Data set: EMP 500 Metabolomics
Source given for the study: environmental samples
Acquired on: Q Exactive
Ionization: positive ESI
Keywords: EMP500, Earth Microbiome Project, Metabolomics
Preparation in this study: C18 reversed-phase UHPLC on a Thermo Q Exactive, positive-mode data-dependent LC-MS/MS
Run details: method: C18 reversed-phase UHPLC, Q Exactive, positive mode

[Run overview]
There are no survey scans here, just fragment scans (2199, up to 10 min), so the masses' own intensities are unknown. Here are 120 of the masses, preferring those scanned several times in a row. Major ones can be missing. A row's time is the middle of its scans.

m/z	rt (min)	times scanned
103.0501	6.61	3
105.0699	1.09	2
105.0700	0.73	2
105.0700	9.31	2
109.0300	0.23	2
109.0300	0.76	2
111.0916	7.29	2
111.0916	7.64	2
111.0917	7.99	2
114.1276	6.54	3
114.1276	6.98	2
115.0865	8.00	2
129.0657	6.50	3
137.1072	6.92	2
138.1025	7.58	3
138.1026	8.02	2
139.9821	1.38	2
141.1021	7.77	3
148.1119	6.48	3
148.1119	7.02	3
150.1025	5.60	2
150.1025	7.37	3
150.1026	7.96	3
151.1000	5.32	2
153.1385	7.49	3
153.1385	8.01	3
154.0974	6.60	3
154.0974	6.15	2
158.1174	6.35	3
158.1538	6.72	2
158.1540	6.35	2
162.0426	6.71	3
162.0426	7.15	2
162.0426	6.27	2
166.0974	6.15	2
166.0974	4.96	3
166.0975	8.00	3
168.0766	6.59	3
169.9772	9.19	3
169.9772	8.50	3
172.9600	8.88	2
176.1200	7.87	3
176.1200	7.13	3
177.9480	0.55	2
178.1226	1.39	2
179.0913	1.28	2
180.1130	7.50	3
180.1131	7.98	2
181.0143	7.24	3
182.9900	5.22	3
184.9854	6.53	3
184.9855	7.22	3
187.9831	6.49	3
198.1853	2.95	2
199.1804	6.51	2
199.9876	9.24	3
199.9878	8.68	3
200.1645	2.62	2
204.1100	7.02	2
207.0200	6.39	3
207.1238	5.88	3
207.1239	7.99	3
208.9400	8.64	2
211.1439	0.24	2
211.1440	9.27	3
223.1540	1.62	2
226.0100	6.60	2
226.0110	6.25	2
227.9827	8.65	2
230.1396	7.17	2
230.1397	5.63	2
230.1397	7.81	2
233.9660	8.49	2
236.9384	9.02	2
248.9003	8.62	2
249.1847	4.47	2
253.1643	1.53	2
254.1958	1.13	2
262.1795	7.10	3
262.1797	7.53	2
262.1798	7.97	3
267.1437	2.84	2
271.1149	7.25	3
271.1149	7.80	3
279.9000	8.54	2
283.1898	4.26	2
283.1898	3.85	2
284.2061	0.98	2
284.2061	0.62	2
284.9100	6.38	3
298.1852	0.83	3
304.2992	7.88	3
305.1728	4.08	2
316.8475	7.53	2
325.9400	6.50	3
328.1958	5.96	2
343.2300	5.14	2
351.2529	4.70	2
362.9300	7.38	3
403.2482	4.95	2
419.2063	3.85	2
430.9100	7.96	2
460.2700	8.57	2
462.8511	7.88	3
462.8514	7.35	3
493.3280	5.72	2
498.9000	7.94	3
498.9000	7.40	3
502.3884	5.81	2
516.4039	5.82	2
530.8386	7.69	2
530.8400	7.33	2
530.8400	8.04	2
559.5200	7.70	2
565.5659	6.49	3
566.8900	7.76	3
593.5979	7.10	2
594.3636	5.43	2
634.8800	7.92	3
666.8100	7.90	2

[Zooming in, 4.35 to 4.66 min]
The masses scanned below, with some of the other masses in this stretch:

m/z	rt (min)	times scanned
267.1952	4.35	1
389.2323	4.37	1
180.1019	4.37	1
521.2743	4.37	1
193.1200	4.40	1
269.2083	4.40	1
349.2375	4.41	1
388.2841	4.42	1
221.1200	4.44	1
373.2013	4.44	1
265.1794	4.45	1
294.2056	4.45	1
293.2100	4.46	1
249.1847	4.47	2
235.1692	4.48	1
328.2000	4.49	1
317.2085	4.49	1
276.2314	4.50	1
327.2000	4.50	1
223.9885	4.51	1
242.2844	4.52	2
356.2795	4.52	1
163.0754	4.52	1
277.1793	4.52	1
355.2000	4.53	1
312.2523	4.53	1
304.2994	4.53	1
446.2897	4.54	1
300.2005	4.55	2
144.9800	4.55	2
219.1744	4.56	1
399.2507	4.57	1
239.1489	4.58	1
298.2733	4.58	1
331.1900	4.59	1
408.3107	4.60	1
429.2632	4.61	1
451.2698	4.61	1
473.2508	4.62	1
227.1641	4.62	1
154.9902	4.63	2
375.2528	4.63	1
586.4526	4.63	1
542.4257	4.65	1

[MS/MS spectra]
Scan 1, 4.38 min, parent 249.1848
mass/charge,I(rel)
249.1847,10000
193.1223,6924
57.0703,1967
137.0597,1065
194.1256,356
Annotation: Likely 3',5'-Bis(tert-butyl)-4'-hydroxyacetophenone, CC(=O)c1cc(C(C)(C)C)c(O)c(C(C)(C)C)c1 (C16H24O2, [M+H]+). (p = 0.76).
Annotated peaks:
- m/z 57.0703 C4H9+ (piece *C(C)(C)C)
- m/z 137.0597 C8H9O2+ (C8H16 lost)
- m/z 193.1223 C12H17O2+ (piece *c1cc(C(C)=O)cc(C(C)(C)C)c1O)
- m/z 249.1847 C16H25O2+ (precursor)
Ranked candidates for C16H24O2 [M+H]+:
- 3',5'-Bis(tert-butyl)-4'-hydroxyacetophenone, CC(=O)c1cc(C(C)(C)C)c(O)c(C(C)(C)C)c1: 0.76
- 1-(3,5-ditert-butyl-2-hydroxyphenyl)ethanone, CC(=O)c1cc(C(C)(C)C)cc(C(C)(C)C)c1O: 0.03
- 7-tert-butyl-2,2,8-trimethyl-3,4-dihydrochromen-6-ol, Cc1c2c(cc(O)c1C(C)(C)C)CCC(C)(C)O2: 0.03
- something else: 0.18

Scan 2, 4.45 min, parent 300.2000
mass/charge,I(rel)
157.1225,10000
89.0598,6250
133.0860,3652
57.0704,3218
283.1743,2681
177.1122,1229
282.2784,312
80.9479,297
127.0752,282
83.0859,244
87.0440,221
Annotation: Tentatively Hexaethylene glycol, OCCOCCOCCOCCOCCOCCO or a related isomer (C12H26O7, [M+NH4]+). (p = 0.61).
Annotated peaks:
- m/z 57.0704 C4H9+
- m/z 89.0598 C4H9O2+
- m/z 133.0860 C6H13O3+
- m/z 157.1225 C9H17O2+
- m/z 283.1743 C12H27O7+ (NH3 lost)
Ranked candidates for C12H26O7 [M+NH4]+:
- Hexaethylene glycol, OCCOCCOCCOCCOCCOCCO: 0.44
- something else: 0.56

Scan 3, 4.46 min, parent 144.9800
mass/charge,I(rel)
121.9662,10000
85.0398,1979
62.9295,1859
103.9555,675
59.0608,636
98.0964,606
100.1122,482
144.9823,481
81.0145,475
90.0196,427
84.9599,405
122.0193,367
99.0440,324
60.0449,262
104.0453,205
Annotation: Formula: undetermined. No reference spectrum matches.

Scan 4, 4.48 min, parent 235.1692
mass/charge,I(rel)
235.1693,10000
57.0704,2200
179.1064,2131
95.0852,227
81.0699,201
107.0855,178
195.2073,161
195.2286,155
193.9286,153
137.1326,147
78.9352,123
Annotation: Likely 3,5-Ditert-butyl-4-hydroxybenzaldehyde, CC(C)(C)c1cc(C=O)cc(C(C)(C)C)c1O (C15H22O2, [M+H]+). (p = 0.86).
Annotated peaks:
- m/z 57.0704 C4H9+ (piece *C(C)(C)C)
- m/z 81.0699 C6H9+ (C9H14O2 lost)
- m/z 95.0852 C7H11+ (C8H12O2 lost)
- m/z 107.0855 C8H11+ (C7H12O2 lost)
- m/z 137.1326 C10H17+ (C5H6O2 lost)
- m/z 179.1064 C11H15O2+ (piece *c1cc(C=O)cc(C(C)(C)C)c1O)
- m/z 235.1693 C15H23O2+ (precursor)
Ranked candidates for C15H22O2 [M+H]+:
- 3,5-Ditert-butyl-4-hydroxybenzaldehyde, CC(C)(C)c1cc(C=O)cc(C(C)(C)C)c1O: 0.86
- 3,5-Di-tert-butylsalicylaldehyde, CC(C)(C)c1cc(C=O)c(O)c(C(C)(C)C)c1: 0.06
- something else: 0.08

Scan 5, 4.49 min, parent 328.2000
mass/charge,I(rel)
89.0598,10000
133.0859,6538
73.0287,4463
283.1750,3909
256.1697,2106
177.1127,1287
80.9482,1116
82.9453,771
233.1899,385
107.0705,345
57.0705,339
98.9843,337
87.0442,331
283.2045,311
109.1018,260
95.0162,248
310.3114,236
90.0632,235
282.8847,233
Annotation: Best ion formula, uncertain: C21H27O3+. What was isolated is the M+1 isotope of that ion. (p = 0.66)

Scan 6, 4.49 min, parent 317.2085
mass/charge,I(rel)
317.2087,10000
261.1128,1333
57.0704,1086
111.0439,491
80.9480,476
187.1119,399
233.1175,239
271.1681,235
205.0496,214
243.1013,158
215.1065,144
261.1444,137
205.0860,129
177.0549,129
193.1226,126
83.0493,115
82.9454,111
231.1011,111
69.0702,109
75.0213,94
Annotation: The ion is C18H30NaO3+. This ion alone may not settle the call.

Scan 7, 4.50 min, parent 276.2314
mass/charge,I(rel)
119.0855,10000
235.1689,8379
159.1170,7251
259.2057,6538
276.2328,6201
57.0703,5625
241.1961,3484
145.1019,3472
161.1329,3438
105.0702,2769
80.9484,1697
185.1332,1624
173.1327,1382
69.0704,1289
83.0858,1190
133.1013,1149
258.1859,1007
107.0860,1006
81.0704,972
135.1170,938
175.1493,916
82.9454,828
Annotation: Best ion formula, uncertain: C18H30NO+. (p = 0.56).
Annotated peaks:
- m/z 57.0703 C4H9+
- m/z 69.0704 C5H9+
- m/z 81.0704 C6H9+ (C12H21NO lost)
- m/z 83.0858 C6H11+ (C12H19NO lost)
- m/z 105.0702 C8H9+ (C10H21NO lost)
- m/z 107.0860 C8H11+ (C10H19NO lost)
- m/z 119.0855 C9H11+ (C9H19NO lost)
- m/z 133.1013 C10H13+ (C8H17NO lost)
- m/z 135.1170 C10H15+ (C8H15NO lost)
- m/z 145.1019 C11H13+ (C7H17NO lost)
- m/z 159.1170 C12H15+ (C6H15NO lost)
- m/z 161.1329 C12H17+ (C6H13NO lost)
- m/z 173.1327 C13H17+ (C5H13NO lost)
- m/z 175.1493 C13H19+ (C5H11NO lost)
- m/z 241.1961 C18H25+ (H2O + NH3 lost)
- m/z 259.2057 C18H27O+ (NH3 lost)
- m/z 276.2328 C18H30NO+ (precursor)

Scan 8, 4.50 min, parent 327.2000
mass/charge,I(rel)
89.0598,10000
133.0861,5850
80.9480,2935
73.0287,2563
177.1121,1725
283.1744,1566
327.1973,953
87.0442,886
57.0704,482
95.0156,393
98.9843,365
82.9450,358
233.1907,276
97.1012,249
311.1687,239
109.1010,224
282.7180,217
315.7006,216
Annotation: Likely heptaethylene glycol, OCCOCCOCCOCCOCCOCCOCCO (C14H30O8, [M+H]+). (p = 0.73).
Annotated peaks:
- m/z 57.0704 C4H9+
- m/z 73.0287 C3H5O2+
- m/z 87.0442 C4H7O2+
- m/z 89.0598 C4H9O2+ (piece *CCOCCO)
- m/z 133.0861 C6H13O3+ (piece *CCOCCOCCO)
- m/z 177.1121 C8H17O4+ (piece *CCOCCOCCOCCO)
- m/z 283.1744 C12H27O7+ (C2H4O lost)
Ranked candidates for C14H30O8 [M+H]+:
- heptaethylene glycol, OCCOCCOCCOCCOCCOCCOCCO: 0.73
- something else: 0.27

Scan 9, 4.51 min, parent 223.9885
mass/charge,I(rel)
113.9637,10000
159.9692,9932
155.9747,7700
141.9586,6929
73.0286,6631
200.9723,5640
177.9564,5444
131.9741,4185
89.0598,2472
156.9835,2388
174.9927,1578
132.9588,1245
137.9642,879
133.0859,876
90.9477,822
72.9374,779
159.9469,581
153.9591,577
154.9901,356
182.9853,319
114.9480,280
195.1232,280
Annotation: Reads as inorganic or metal-containing ion. (p = 0.80)

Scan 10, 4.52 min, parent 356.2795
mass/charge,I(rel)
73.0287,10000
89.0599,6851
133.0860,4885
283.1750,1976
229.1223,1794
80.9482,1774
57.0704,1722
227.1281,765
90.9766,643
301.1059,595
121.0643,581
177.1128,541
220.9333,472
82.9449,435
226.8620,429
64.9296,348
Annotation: Likely formula C20H34O4 ([M+NH4]+, ion C20H38NO4+). (p = 0.79).
Annotated peaks:
- m/z 57.0704 C4H9+
- m/z 73.0287 C3H5O2+
- m/z 121.0643 C8H9O+
- m/z 227.1281 C12H19O4+ (C8H19N lost)

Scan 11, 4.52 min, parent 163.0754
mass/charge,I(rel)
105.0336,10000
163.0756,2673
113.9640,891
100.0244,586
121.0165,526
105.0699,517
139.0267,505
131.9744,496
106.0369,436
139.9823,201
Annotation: The ion is C10H11O2+. (p = 0.94).
Annotated peaks:
- m/z 105.0336 C7H5O+ (C3H6O lost)
- m/z 105.0699 C8H9+ (C2H2O2 lost)
- m/z 163.0756 C10H11O2+ (precursor)
Ranked candidates:
- 3-hydroxypropyl benzoate, O=C(OCCCO)c1ccccc1 as [M+H-H2O]+: 0.05
- Benzoylacetone, CC(=O)CC(=O)c1ccccc1 as [M+H]+: 0.05
- Allyl benzoate, C=CCOC(=O)c1ccccc1 as [M+H]+: 0.04
- something else: 0.86

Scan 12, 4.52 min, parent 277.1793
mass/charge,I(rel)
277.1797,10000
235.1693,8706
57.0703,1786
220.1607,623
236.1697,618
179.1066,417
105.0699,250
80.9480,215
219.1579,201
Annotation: Tentatively (2,6-ditert-butyl-4-formylphenyl) acetate, CC(=O)Oc1c(C(C)(C)C)cc(C=O)cc1C(C)(C)C or a related isomer (C17H24O3, [M+H]+). (p = 0.50).
Annotated peaks:
- m/z 57.0703 C4H9+
- m/z 179.1066 C11H15O2+ (C6H10O lost)
- m/z 235.1693 C15H23O2+ (C2H2O lost)
- m/z 277.1797 C17H25O3+ (precursor)
Ranked candidates for C17H24O3 [M+H]+:
- (2,6-ditert-butyl-4-formylphenyl) acetate, CC(=O)Oc1c(C(C)(C)C)cc(C=O)cc1C(C)(C)C: 0.26
- (2,4-ditert-butyl-6-formylphenyl) acetate, CC(=O)Oc1c(C=O)cc(C(C)(C)C)cc1C(C)(C)C: 0.05
- (3,6-ditert-butyl-2-formylphenyl) acetate, CC(=O)Oc1c(C(C)(C)C)ccc(C(C)(C)C)c1C=O: 0.03
- CC(=O)OC=C1C=C(C(C)(C)C)C(=O)C(C(C)(C)C)=C1: 0.03
- something else: 0.63

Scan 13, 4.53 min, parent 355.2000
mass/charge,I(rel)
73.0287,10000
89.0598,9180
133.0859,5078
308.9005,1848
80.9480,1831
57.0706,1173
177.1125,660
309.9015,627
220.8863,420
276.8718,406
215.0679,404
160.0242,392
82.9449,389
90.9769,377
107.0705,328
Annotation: By mass alone: 89.0598 C4H9O2+, 73.0287 C3H5O2+, 57.0706 C4H9+. Commonly read as 89.0598 (polyethylene glycol unit), though other structures fit. Formula: undetermined. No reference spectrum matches.

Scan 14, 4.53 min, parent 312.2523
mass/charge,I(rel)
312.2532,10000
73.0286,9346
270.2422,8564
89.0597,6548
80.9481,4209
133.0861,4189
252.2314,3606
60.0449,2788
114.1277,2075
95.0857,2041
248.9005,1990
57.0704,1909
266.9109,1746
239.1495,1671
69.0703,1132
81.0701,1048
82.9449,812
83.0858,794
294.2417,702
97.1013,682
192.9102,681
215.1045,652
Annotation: The ion is C18H34NO3+. (p = 0.95).
Annotated peaks:
- m/z 57.0704 C4H9+
- m/z 60.0449 C2H6NO+
- m/z 69.0703 C5H9+
- m/z 73.0286 C3H5O2+
- m/z 81.0701 C6H9+
- m/z 83.0858 C6H11+
- m/z 95.0857 C7H11+
- m/z 97.1013 C7H13+
- m/z 114.1277 C7H16N+ (C11H18O3 lost)
- m/z 252.2314 C16H30NO+ (C2H4O2 lost)
- m/z 270.2422 C16H32NO2+ (C2H2O lost)
- m/z 294.2417 C18H32NO2+ (H2O lost)
- m/z 312.2532 C18H34NO3+ (precursor)

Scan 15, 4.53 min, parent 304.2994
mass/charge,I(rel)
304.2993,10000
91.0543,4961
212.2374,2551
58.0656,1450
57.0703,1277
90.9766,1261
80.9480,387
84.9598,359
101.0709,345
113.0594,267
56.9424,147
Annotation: Likely Benzododecinium, CCCCCCCCCCCC[N+](C)(C)Cc1ccccc1 or a close isomer (C21H38N, [M]+). (p = 0.72). Class: Benzene and substituted derivatives.
Annotated peaks:
- m/z 57.0703 C4H9+
- m/z 58.0656 C3H8N+
- m/z 91.0543 C7H7+
- m/z 212.2374 C14H30N+ (C7H8 lost)
- m/z 304.2993 C21H38N+ (precursor)

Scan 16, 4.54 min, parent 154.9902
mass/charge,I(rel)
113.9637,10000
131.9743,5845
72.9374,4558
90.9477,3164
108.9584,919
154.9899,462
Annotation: Reads as inorganic or metal-containing ion. (p = 0.80)

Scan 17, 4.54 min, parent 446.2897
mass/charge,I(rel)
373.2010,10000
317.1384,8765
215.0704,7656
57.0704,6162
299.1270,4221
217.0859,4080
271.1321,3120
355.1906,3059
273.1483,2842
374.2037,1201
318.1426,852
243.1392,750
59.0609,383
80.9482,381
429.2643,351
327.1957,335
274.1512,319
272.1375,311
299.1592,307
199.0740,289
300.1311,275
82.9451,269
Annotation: Likely formula C26H36O5 ([M+NH4]+, ion C26H40NO5+). (p = 0.82).
Annotated peaks:
- m/z 57.0704 C4H9+
- m/z 215.0704 C13H11O3+
- m/z 217.0859 C13H13O3+
- m/z 243.1392 C16H19O2+
- m/z 271.1321 C17H19O3+ (C9H21NO2 lost)
- m/z 273.1483 C17H21O3+ (C9H19NO2 lost)
- m/z 317.1384 C18H21O5+ (C8H19N lost)
- m/z 373.2010 C22H29O5+ (C4H11N lost)

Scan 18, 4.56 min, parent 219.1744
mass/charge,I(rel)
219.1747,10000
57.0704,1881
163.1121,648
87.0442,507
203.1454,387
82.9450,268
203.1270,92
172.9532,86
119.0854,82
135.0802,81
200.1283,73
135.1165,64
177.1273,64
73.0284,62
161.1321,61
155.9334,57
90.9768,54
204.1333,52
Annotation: Likely formula C15H22O ([M+H]+, ion C15H23O+). This scan alone may not settle the call. (p = 0.90).
Annotated peaks:
- m/z 57.0704 C4H9+ (C11H14O lost)
- m/z 119.0854 C9H11+ (C6H12O lost)
- m/z 135.0802 C9H11O+ (C6H12 lost)
- m/z 163.1121 C11H15O+ (C4H8 lost)
- m/z 219.1747 C15H23O+ (precursor)
Ranked candidates:
- 3,5-Di-tert-butylbenzaldehyde, CC(C)(C)c1cc(C=O)cc(C(C)(C)C)c1 as [M+H]+: 0.33
- 3,5-Di-tert-butyl-4-hydroxybenzyl alcohol, CC(C)(C)c1cc(CO)cc(C(C)(C)C)c1O as [M+H-H2O]+: 0.05
- something else: 0.62

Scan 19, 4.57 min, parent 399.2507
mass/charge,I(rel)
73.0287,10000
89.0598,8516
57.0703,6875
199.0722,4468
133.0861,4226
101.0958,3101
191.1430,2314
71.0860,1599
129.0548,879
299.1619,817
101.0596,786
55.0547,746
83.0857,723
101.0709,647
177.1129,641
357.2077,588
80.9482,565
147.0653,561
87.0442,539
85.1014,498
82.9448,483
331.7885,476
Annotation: Likely Tri(butoxyethyl)phosphate, CCCCOCCOP(=O)(OCCOCCCC)OCCOCCCC (C18H39O7P, [M+H]+). (p = 0.85).
Annotated peaks:
- m/z 55.0547 C4H7+
- m/z 57.0703 C4H9+ (piece *CCCC)
- m/z 71.0860 C5H11+
- m/z 73.0287 C3H5O2+
- m/z 83.0857 C6H11+
- m/z 85.1014 C6H13+
- m/z 87.0442 C4H7O2+
- m/z 89.0598 C4H9O2+
- m/z 101.0596 C5H9O2+
- m/z 101.0958 C6H13O+ (piece *CCOCCCC)
- m/z 129.0548 C6H9O3+
- m/z 133.0861 C6H13O3+
- m/z 147.0653 C6H11O4+
- m/z 177.1129 C8H17O4+
- m/z 191.1430 C13H19O+
- m/z 199.0722 C6H16O5P+
- m/z 299.1619 C12H28O6P+ (piece *OP(=O)(OCCOCCCC)OCCOCCCC)
Ranked candidates for C18H39O7P [M+H]+:
- Tri(butoxyethyl)phosphate, CCCCOCCOP(=O)(OCCOCCCC)OCCOCCCC: 0.85
- something else: 0.15

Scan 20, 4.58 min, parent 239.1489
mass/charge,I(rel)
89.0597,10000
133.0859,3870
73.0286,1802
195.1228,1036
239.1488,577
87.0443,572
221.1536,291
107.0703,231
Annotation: Likely pentaethylene glycol, OCCOCCOCCOCCOCCO (C10H22O6, [M+H]+). (p = 0.87).
Annotated peaks:
- m/z 73.0286 C3H5O2+
- m/z 87.0443 C4H7O2+
- m/z 89.0597 C4H9O2+ (piece *CCOCCO)
- m/z 133.0859 C6H13O3+ (piece *CCOCCOCCO)
- m/z 195.1228 C8H19O5+ (C2H4O lost)
- m/z 239.1488 C10H23O6+ (precursor)
Ranked candidates for C10H22O6 [M+H]+:
- pentaethylene glycol, OCCOCCOCCOCCOCCO: 0.87
- something else: 0.13

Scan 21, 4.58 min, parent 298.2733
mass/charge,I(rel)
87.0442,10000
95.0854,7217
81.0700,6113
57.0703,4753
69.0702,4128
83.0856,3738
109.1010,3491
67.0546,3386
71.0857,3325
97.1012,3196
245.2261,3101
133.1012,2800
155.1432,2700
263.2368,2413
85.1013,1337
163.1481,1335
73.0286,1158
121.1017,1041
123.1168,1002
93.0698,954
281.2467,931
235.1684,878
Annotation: The ion is C18H36NO2+. (p = 1.00).
Annotated peaks:
- m/z 57.0703 C4H9+
- m/z 67.0546 C5H7+
- m/z 69.0702 C5H9+
- m/z 71.0857 C5H11+
- m/z 73.0286 C3H5O2+
- m/z 81.0700 C6H9+
- m/z 83.0856 C6H11+
- m/z 85.1013 C6H13+
- m/z 87.0442 C4H7O2+
- m/z 93.0698 C7H9+
- m/z 95.0854 C7H11+
- m/z 97.1012 C7H13+
- m/z 109.1010 C8H13+ (C10H23NO2 lost)
- m/z 121.1017 C9H13+
- m/z 123.1168 C9H15+ (C9H21NO2 lost)
- m/z 133.1012 C10H13+
- m/z 155.1432 C10H19O+ (C8H17NO lost)
- m/z 163.1481 C12H19+
- m/z 245.2261 C18H29+ (2 H2O + NH3 lost)
- m/z 263.2368 C18H31O+ (H2O + NH3 lost)
- m/z 281.2467 C18H33O2+ (NH3 lost)

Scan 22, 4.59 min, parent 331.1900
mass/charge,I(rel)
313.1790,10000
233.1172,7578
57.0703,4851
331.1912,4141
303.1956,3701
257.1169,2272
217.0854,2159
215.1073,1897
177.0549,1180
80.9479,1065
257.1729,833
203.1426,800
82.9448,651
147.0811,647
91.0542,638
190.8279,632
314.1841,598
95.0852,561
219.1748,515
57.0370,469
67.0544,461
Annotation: The ion is C20H27O4+. (p = 1.00).
Annotated peaks:
- m/z 57.0703 C4H9+
- m/z 67.0544 C5H7+
- m/z 91.0542 C7H7+
- m/z 95.0852 C7H11+
- m/z 147.0811 C10H11O+ (C10H16O3 lost)
- m/z 177.0549 C10H9O3+ (C10H18O lost)
- m/z 203.1426 C14H19O+ (C6H8O3 lost)
- m/z 215.1073 C14H15O2+ (C6H12O2 lost)
- m/z 217.0854 C13H13O3+ (C7H14O lost)
- m/z 219.1748 C15H23O+ (C5H4O3 lost)
- m/z 233.1172 C14H17O3+ (C6H10O lost)
- m/z 257.1169 C16H17O3+ (C4H10O lost)
- m/z 303.1956 C19H27O3+ (CO lost)
- m/z 313.1790 C20H25O3+ (H2O lost)
- m/z 331.1912 C20H27O4+ (precursor)

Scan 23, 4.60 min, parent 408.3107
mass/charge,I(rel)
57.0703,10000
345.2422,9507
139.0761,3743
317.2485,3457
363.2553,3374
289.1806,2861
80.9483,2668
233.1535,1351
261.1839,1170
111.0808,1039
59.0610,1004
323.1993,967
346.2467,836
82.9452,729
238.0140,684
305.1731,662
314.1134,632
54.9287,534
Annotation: Likely formula C24H38O4 ([M+NH4]+, ion C24H42NO4+). (p = 0.86).
Annotated peaks:
- m/z 57.0703 C4H9+
- m/z 111.0808 C7H11O+
- m/z 139.0761 C8H11O2+
- m/z 233.1535 C15H21O2+ (C9H21NO2 lost)
- m/z 261.1839 C17H25O2+ (C7H17NO2 lost)
- m/z 317.2485 C21H33O2+ (C3H9NO2 lost)
- m/z 345.2422 C22H33O3+
- m/z 363.2553 C22H35O4+ (C2H7N lost)

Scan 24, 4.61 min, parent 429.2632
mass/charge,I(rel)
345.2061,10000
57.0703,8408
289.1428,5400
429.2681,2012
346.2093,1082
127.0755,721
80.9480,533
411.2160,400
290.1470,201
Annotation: Comes out with scan 17, and together they fit one molecule, C26H36O5, as [M+NH4]+ there and [M+H]+ here. That would make the ion C26H37O5+.
Annotated peaks:
- m/z 57.0703 C4H9+
- m/z 127.0755 C7H11O2+
- m/z 289.1428 C17H21O4+ (C9H16O lost)
- m/z 345.2061 C21H29O4+ (C5H8O lost)
- m/z 429.2681 C26H37O5+ (precursor)

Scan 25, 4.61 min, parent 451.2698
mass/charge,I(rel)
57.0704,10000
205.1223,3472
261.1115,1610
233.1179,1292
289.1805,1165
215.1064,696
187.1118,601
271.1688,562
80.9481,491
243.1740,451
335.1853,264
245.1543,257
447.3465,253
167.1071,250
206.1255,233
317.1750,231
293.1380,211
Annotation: Best ion formula, uncertain: C25H39O7+. (p = 0.57).
Annotated peaks:
- m/z 57.0704 C4H9+
- m/z 187.1118 C13H15O+
- m/z 205.1223 C13H17O2+
- m/z 215.1064 C14H15O2+
- m/z 233.1179 C14H17O3+
- m/z 243.1740 C17H23O+
- m/z 261.1115 C15H17O4+ (C10H22O3 lost)
- m/z 271.1688 C18H23O2+ (C7H16O5 lost)
- m/z 289.1805 C18H25O3+ (C7H14O4 lost)

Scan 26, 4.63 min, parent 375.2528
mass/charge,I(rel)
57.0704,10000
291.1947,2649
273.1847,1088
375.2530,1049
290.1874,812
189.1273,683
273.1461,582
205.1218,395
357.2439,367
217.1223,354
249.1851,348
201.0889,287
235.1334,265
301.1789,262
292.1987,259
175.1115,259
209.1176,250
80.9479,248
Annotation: The ion is C23H35O4+. (p = 0.99).
Annotated peaks:
- m/z 57.0704 C4H9+
- m/z 189.1273 C13H17O+ (C10H18O3 lost)
- m/z 273.1847 C18H25O2+ (C5H10O2 lost)
- m/z 291.1947 C18H27O3+ (C5H8O lost)
- m/z 375.2530 C23H35O4+ (precursor)

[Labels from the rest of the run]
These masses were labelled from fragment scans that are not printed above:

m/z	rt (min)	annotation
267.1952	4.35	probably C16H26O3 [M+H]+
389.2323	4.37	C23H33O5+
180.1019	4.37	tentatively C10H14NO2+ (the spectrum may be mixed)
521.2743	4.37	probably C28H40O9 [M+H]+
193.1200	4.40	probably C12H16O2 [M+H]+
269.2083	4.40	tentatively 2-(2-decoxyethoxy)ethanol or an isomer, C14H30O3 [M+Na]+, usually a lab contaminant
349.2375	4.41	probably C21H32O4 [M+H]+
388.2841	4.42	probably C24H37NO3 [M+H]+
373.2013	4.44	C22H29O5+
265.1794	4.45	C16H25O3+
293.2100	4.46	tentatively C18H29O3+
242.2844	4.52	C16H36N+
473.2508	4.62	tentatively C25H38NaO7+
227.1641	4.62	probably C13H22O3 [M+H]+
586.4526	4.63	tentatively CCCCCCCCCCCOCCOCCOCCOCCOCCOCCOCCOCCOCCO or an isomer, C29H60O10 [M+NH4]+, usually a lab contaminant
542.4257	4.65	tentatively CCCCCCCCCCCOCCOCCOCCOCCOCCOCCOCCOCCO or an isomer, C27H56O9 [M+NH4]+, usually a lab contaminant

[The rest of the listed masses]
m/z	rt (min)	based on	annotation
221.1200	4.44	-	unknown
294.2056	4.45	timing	probably [M+NH4]+ of the molecule that gives 277.1793 (tentatively (2,6-ditert-butyl-4-formylphenyl) acetate or an isomer), usually a lab contaminant
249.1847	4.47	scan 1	likely 3',5'-Bis(tert-butyl)-4'-hydroxyacetophenone, C16H24O2 [M+H]+, usually a lab contaminant
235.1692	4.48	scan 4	likely 3,5-Ditert-butyl-4-hydroxybenzaldehyde, C15H22O2 [M+H]+, usually a lab contaminant
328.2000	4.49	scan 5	perhaps an isotope peak of C21H27O3+
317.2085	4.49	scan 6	probably C18H30NaO3+
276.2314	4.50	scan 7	tentatively C18H30NO+
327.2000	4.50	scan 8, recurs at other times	likely heptaethylene glycol, C14H30O8 [M+H]+, usually a lab contaminant (perhaps background, or a peak's tail)
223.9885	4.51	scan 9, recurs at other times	probably an inorganic or metal-containing ion (perhaps background, or a peak's tail)
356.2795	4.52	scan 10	probably C20H34O4 [M+NH4]+
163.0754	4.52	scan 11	C10H11O2+
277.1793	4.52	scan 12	tentatively (2,6-ditert-butyl-4-formylphenyl) acetate or an isomer, C17H24O3 [M+H]+, usually a lab contaminant
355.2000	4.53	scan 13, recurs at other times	unknown (perhaps background, or a peak's tail)
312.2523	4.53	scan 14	C18H34NO3+
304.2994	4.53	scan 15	likely Benzododecinium or an isomer, C21H38N [M]+, usually a lab contaminant
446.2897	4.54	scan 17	probably C26H36O5 [M+NH4]+
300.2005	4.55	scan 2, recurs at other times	tentatively Hexaethylene glycol or an isomer, C12H26O7 [M+NH4]+, usually a lab contaminant (perhaps background, or a peak's tail)
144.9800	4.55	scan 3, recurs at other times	unknown (perhaps background, or a peak's tail)
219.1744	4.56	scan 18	probably C15H22O [M+H]+
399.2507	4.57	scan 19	likely Tri(butoxyethyl)phosphate, C18H39O7P [M+H]+, usually a lab contaminant
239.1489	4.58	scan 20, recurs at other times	likely pentaethylene glycol, C10H22O6 [M+H]+, usually a lab contaminant (perhaps background, or a peak's tail)
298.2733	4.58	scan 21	C18H36NO2+
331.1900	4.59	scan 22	C20H27O4+
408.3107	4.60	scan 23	probably C24H38O4 [M+NH4]+
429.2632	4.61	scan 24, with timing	probably [M+H]+ of the molecule that gives 446.2897 (C26H36O5)
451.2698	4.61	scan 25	tentatively C25H39O7+
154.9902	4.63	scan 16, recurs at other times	probably an inorganic or metal-containing ion (perhaps background, or a peak's tail)
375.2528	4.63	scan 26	C23H35O4+

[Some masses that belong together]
- At 4.52 min, 2 masses probably come from one molecule, tentatively (2,6-ditert-butyl-4-formylphenyl) acetate or an isomer (C17H24O3), usually a lab contaminant: 277.1793 [M+H]+ and 294.2056 [M+NH4]+.
- At 4.54 min, 2 masses probably come from one molecule, C26H36O5: 446.2897 [M+NH4]+ and 429.2632 [M+H]+.